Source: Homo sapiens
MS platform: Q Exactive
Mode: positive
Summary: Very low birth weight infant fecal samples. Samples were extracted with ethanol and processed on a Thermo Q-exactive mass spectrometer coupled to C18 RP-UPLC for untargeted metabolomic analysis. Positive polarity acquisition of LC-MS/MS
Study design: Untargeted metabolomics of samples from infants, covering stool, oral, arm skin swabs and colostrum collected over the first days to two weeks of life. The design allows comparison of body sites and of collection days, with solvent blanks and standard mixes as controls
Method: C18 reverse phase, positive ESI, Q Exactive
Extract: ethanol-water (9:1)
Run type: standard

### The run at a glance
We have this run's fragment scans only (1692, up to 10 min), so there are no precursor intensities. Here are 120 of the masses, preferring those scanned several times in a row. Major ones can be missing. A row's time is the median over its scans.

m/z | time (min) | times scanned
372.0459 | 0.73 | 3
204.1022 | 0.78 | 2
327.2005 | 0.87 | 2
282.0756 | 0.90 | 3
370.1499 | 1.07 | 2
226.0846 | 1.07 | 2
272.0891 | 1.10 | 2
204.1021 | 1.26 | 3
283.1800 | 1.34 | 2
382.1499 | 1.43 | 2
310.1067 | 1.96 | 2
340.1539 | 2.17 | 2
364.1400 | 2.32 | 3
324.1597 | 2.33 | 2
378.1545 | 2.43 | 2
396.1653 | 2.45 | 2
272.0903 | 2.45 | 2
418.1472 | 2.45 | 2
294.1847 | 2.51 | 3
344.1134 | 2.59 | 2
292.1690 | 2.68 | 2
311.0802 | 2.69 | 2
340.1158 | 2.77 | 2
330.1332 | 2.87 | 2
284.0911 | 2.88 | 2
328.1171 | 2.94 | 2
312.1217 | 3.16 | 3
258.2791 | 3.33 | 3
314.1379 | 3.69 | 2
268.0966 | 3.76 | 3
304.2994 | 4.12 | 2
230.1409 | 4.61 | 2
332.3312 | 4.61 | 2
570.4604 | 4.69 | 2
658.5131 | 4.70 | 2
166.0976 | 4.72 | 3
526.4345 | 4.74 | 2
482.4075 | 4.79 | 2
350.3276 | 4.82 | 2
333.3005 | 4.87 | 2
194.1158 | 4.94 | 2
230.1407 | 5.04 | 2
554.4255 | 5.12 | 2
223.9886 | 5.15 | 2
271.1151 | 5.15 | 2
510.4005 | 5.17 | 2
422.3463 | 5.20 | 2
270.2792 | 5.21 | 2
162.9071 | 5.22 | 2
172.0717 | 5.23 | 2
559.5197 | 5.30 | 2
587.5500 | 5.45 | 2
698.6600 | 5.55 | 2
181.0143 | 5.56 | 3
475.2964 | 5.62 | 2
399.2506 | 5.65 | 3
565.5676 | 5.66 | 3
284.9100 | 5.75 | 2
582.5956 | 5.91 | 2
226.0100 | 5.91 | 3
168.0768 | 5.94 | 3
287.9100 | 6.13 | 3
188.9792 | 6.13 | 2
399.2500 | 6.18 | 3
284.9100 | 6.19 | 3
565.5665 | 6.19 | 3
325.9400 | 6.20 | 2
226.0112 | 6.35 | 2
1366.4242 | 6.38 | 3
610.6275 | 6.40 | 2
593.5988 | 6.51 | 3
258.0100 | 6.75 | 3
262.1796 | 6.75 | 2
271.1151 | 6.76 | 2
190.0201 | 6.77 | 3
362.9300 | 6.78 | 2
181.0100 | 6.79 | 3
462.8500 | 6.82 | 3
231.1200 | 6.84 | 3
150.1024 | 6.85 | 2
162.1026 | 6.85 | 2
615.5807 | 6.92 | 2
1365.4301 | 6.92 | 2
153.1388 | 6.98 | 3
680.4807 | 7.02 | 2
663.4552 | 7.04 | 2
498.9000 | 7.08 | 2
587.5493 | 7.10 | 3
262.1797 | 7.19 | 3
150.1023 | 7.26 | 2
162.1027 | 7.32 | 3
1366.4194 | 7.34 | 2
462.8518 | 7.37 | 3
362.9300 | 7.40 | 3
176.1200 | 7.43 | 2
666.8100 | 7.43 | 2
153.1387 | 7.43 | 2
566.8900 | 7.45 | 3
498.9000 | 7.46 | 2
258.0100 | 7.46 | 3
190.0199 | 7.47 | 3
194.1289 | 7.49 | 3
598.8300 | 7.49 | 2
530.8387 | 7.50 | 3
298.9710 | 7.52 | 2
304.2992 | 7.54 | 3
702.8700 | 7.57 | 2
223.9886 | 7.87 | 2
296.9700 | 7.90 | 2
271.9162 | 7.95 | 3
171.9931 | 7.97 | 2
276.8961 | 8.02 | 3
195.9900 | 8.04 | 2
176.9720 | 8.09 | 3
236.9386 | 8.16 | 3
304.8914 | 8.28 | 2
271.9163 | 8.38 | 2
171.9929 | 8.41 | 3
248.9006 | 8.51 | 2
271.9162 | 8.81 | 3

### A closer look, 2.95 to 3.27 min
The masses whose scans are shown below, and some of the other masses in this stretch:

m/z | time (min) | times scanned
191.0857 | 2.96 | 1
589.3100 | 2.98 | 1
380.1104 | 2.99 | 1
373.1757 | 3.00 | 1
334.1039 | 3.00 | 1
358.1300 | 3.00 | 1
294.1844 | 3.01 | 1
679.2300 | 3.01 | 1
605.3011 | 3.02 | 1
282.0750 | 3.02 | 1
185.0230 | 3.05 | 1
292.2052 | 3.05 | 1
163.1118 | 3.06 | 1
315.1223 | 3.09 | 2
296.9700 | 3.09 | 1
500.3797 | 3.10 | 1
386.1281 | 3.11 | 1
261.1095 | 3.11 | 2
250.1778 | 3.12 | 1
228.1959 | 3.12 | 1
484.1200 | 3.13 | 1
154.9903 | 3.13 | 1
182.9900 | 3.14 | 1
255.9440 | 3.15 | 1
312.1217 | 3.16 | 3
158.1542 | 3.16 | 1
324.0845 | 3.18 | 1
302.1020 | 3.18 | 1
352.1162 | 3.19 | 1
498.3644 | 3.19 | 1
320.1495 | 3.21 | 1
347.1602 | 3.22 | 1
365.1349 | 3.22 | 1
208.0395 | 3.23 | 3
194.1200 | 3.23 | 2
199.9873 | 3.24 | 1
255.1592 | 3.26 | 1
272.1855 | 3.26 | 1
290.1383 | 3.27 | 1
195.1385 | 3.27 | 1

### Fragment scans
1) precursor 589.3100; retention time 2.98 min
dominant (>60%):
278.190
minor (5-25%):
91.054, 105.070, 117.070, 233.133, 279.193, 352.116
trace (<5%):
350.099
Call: Fragments with one fitting formula: 117.070 C9H9+, 105.070 C8H9+, 91.054 C7H7+.

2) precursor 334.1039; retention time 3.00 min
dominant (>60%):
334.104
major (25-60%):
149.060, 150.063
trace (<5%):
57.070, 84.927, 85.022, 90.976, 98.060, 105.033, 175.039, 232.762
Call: C18H17NNaO4+; most likely C18H17NO4 as [M+Na]+. No structure assigned. This ion alone may not settle the call.
Fragment ions: 57.070 C4H9+; 98.060 C5H8NO+; 105.033 C7H5O+; 149.060 C9H9O2+; 175.039 C10H7O3+; 334.104 C18H17NNaO4+ (precursor)

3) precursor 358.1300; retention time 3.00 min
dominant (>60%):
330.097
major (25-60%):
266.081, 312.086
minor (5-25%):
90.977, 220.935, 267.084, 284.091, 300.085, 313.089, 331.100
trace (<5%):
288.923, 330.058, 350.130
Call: C19H20NO6+; most likely C19H19NO6 as [M+H]+. No structure assigned.
Structure candidates for C19H19NO6 [M+H]+, most likely first: CCOC(=O)c1cn2c(cc1=O)-c1cc3c(cc1CC2)OCC(O)CO3 10%; other 90%
Fragment ions: 266.081 C16H12NO3+ loss of C3H8O3; 284.091 C16H14NO4+ loss of C3H6O2; 300.085 C16H14NO5+ loss of C3H6O; 312.086 C17H14NO5+ loss of C2H6O; 330.097 C17H16NO6+ loss of C2H4

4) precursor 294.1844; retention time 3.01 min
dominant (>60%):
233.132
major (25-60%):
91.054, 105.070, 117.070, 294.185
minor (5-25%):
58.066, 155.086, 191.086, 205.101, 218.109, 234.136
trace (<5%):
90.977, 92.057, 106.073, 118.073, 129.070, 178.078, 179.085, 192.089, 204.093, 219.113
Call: [M+H]+ of C20H23NO, probably Amitriptylinoxide, C[N+](C)([O-])CCC=C1c2ccccc2CCc2ccccc21. Class: Dibenzocycloheptenes.
Structure candidates for C20H23NO [M+H]+, most likely first: Amitriptylinoxide, C[N+](C)([O-])CCC=C1c2ccccc2CCc2ccccc21 83%; other 17%
Fragment ions: 58.066 C3H8N+ dimethyliminium; 91.054 C7H7+ benzyl/tropylium; 105.070 C8H9+; 117.070 C9H9+; 155.086 C12H11+; 179.085 C14H11+; 191.086 C15H11+; 205.101 C16H13+ (*C=C1c2ccccc2CCc2ccccc21); 233.132 C18H17+ (*CCC=C1c2ccccc2CCc2ccccc21); 294.185 C20H24NO+ (precursor)

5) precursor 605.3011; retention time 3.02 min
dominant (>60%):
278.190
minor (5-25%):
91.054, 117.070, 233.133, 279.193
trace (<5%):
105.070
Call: Fragments with one fitting formula: 117.070 C9H9+, 91.054 C7H7+.

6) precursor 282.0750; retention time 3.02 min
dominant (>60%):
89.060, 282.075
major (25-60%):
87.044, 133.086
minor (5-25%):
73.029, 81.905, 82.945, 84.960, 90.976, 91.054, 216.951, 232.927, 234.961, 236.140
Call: Fragments with one fitting formula: 91.054 C7H7+, 89.060 C4H9O2+, 87.044 C4H7O2+, 73.029 C3H5O2+.

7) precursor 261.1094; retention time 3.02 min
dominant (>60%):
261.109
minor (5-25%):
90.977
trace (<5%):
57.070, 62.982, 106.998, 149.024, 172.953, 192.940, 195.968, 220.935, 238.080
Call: Composition C13H18NaO4+; not identified further. This ion alone may not settle the call.

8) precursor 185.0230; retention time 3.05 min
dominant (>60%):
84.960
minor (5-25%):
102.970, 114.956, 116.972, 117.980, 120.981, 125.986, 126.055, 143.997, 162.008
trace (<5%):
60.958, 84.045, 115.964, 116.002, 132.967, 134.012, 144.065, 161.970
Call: Reads as inorganic or metal-containing ion.

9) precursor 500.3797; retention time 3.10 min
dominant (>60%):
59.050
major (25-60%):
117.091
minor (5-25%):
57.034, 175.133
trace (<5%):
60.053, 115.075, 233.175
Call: [M+NH4]+ of C24H50O9, probably PPG (8), CC(O)COC(C)COC(C)COC(C)COC(C)COC(C)COC(C)COC(C)CO. Class: Organooxygen compounds.
Structure candidates for C24H50O9 [M+NH4]+, most likely first: PPG (8), CC(O)COC(C)COC(C)COC(C)COC(C)COC(C)COC(C)COC(C)CO 72%; CC(O)COC(C)COC(C)COC(C)COCC(C)OCC(C)OCC(C)OCC(C)O 6%; other 22%
Fragment ions: 57.034 C3H5O+; 59.050 C3H7O+; 117.091 C6H13O2+; 175.133 C9H19O3+; 233.175 C12H25O4+

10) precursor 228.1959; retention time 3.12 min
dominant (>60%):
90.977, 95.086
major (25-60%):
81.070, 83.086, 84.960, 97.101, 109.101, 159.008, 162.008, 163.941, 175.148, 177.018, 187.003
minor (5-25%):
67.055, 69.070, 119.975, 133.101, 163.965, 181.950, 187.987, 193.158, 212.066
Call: Best ion formula, uncertain: C13H26NO2+.

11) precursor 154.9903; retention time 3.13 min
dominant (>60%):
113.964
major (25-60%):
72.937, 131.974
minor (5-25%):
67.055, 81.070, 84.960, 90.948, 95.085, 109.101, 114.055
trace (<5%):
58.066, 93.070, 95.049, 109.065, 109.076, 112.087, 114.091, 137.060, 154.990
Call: Reads as inorganic or metal-containing ion.

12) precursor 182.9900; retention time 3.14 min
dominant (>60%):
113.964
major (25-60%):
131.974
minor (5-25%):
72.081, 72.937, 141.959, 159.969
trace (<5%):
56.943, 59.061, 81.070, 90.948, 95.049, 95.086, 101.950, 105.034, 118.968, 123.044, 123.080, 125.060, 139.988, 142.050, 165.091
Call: Reads as inorganic or metal-containing ion.

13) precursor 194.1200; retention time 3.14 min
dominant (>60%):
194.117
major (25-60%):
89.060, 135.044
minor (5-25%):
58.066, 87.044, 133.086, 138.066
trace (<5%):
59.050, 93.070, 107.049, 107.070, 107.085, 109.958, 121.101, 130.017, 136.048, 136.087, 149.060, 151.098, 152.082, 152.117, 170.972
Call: C11H16NO2+; most likely C11H15NO2 as [M+H]+. No structure assigned.
Fragment ions: 58.066 C3H8N+; 87.044 C4H7O2+; 107.049 C7H7O+ loss of C4H9NO; 135.044 C8H7O2+ loss of C3H9N; 149.060 C9H9O2+ loss of C2H7N; 194.117 C11H16NO2+ (precursor)

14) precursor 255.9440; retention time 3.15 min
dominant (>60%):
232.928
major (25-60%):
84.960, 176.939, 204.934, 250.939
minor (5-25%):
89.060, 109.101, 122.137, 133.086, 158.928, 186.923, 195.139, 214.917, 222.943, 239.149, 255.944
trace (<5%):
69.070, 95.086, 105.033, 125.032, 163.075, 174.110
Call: Reads as inorganic or metal-containing ion.

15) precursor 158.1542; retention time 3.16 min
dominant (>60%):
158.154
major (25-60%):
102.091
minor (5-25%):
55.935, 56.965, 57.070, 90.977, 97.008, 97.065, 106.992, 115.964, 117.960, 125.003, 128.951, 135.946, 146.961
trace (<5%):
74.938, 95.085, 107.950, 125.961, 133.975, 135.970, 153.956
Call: C9H20NO+; most likely C9H19NO as [M+H]+. No structure assigned.

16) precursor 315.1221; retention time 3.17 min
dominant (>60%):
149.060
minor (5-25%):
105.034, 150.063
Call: [M+H]+ of C18H18O5, probably Diethylene glycol dibenzoate, O=C(OCCOCCOC(=O)c1ccccc1)c1ccccc1.
Structure candidates for C18H18O5 [M+H]+, most likely first: Diethylene glycol dibenzoate, O=C(OCCOCCOC(=O)c1ccccc1)c1ccccc1 84%; other 16%
Fragment ions: 105.034 C7H5O+ benzoyl; 149.060 C9H9O2+ (*CCOC(=O)c1ccccc1)

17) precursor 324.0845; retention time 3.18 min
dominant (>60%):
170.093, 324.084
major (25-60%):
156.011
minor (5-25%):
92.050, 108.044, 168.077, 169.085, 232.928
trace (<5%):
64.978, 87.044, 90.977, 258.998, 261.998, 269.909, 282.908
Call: Best ion formula, uncertain: C16H15NNaO5+. This ion alone may not settle the call.

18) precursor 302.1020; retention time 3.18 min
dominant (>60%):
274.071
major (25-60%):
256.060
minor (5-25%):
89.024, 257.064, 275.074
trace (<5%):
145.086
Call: Best ion formula, uncertain: C16H16NO5+.
Structure candidates for C16H15NO5 [M+H]+, most likely first: CCOC(=O)c1cn2c(cc1=O)-c1cc(O)c(O)cc1CC2 7%; CCOC(=O)c1cn2c3c(cc(OC)cc3c1=O)C(=O)CC2 7%; other 86%
Fragment ions: 89.024 C3H5O3+; 256.060 C14H10NO4+ loss of C2H6O; 274.071 C14H12NO5+ loss of C2H4

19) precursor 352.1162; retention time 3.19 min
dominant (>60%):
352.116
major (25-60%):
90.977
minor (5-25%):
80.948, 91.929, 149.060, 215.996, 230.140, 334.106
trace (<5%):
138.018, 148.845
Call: Composition C18H19NNaO5+; not identified further. This ion alone may not settle the call.

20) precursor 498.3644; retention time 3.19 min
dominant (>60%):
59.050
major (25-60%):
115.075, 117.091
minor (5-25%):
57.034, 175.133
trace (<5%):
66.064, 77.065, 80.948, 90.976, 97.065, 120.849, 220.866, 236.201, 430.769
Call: C24H52NO9+; most likely C24H48O9 as [M+NH4]+. No structure assigned. Class: Organooxygen compounds.
Fragment ions: 57.034 C3H5O+; 59.050 C3H7O+; 115.075 C6H11O2+; 117.091 C6H13O2+; 175.133 C9H19O3+

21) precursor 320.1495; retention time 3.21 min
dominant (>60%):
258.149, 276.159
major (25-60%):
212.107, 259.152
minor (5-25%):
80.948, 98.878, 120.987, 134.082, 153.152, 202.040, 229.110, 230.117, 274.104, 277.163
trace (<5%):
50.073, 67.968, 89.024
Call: Best ion formula, uncertain: C17H22NO5+.
Fragment ions: 89.024 C3H5O3+; 134.082 C5H12NO3+; 212.107 C14H14NO+; 229.110 C14H15NO2+•; 230.117 C14H16NO2+ loss of C3H6O3; 258.149 C16H20NO2+ loss of CH2O3; 276.159 C16H22NO3+ loss of CO2

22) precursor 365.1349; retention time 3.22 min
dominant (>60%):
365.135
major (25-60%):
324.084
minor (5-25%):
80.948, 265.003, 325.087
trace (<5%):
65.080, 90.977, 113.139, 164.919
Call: Best ion formula, uncertain: C20H22NaO5+. A better scan would help confirm this.

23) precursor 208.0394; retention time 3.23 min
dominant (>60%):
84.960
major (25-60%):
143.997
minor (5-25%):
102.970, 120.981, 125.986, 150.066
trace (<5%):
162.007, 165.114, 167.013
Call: Likely calcium adduct ion: CaC7H10N3O2+.

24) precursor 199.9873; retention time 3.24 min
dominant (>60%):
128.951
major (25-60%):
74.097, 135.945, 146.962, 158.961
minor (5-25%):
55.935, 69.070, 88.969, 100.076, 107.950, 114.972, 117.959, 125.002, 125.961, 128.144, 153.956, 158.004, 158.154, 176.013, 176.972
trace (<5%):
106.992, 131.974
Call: Reads as inorganic or metal-containing ion.

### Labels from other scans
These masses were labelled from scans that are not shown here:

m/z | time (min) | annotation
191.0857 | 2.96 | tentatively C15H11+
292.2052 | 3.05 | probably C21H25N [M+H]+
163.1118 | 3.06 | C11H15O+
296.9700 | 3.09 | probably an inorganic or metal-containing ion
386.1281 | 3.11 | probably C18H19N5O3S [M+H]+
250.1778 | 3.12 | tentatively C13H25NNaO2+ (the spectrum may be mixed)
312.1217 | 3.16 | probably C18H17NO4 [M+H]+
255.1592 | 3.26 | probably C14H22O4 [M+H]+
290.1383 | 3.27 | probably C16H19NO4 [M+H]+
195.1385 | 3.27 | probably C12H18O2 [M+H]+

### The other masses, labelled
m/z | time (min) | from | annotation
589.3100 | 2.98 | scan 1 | not assigned
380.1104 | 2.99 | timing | probably [M+Na]+ of the molecule that gives 358.1300 (C19H19NO6)
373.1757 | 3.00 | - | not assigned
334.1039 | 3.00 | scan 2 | probably C18H17NO4 [M+Na]+
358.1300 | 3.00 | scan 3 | probably C19H19NO6 [M+H]+
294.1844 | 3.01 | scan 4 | likely Amitriptylinoxide, C20H23NO [M+H]+
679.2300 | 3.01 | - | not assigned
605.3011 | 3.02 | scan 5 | not assigned
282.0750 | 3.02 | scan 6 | not assigned
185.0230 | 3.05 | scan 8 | probably an inorganic or metal-containing ion
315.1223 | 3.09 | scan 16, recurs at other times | likely Diethylene glycol dibenzoate, C18H18O5 [M+H]+, usually a lab contaminant (perhaps background, or a peak's tail)
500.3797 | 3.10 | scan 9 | likely PPG (8), C24H50O9 [M+NH4]+, usually a lab contaminant
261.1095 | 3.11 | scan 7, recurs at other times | probably C13H18NaO4+ (perhaps background, or a peak's tail)
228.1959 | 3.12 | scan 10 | tentatively C13H26NO2+
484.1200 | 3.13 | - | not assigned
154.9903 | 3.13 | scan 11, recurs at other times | probably an inorganic or metal-containing ion (perhaps background, or a peak's tail)
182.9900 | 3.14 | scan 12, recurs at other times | probably an inorganic or metal-containing ion (perhaps background, or a peak's tail)
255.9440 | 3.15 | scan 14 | probably an inorganic or metal-containing ion
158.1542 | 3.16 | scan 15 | probably C9H19NO [M+H]+
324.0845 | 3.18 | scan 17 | tentatively C16H15NNaO5+
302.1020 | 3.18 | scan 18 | tentatively C16H16NO5+
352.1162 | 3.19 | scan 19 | probably C18H19NNaO5+
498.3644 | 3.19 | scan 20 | probably C24H48O9 [M+NH4]+
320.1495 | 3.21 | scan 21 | tentatively C17H22NO5+
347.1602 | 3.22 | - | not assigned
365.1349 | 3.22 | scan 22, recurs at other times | tentatively C20H22NaO5+ (perhaps background, or a peak's tail)
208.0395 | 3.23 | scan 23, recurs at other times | probably a calcium adduct ion (perhaps background, or a peak's tail)
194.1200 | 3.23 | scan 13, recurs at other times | probably C11H15NO2 [M+H]+ (perhaps background, or a peak's tail)
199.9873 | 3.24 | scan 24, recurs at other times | probably an inorganic or metal-containing ion (perhaps background, or a peak's tail)
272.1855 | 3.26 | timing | probably [M+NH4]+ of the molecule that gives 255.1592 (C14H22O4)

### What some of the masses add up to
- At 3.00 min, 2 masses probably come from one molecule, C19H19NO6: 358.1300 [M+H]+ and 380.1104 [M+Na]+.
- At 3.26 min, 2 masses probably come from one molecule, C14H22O4: 255.1592 [M+H]+ and 272.1855 [M+NH4]+.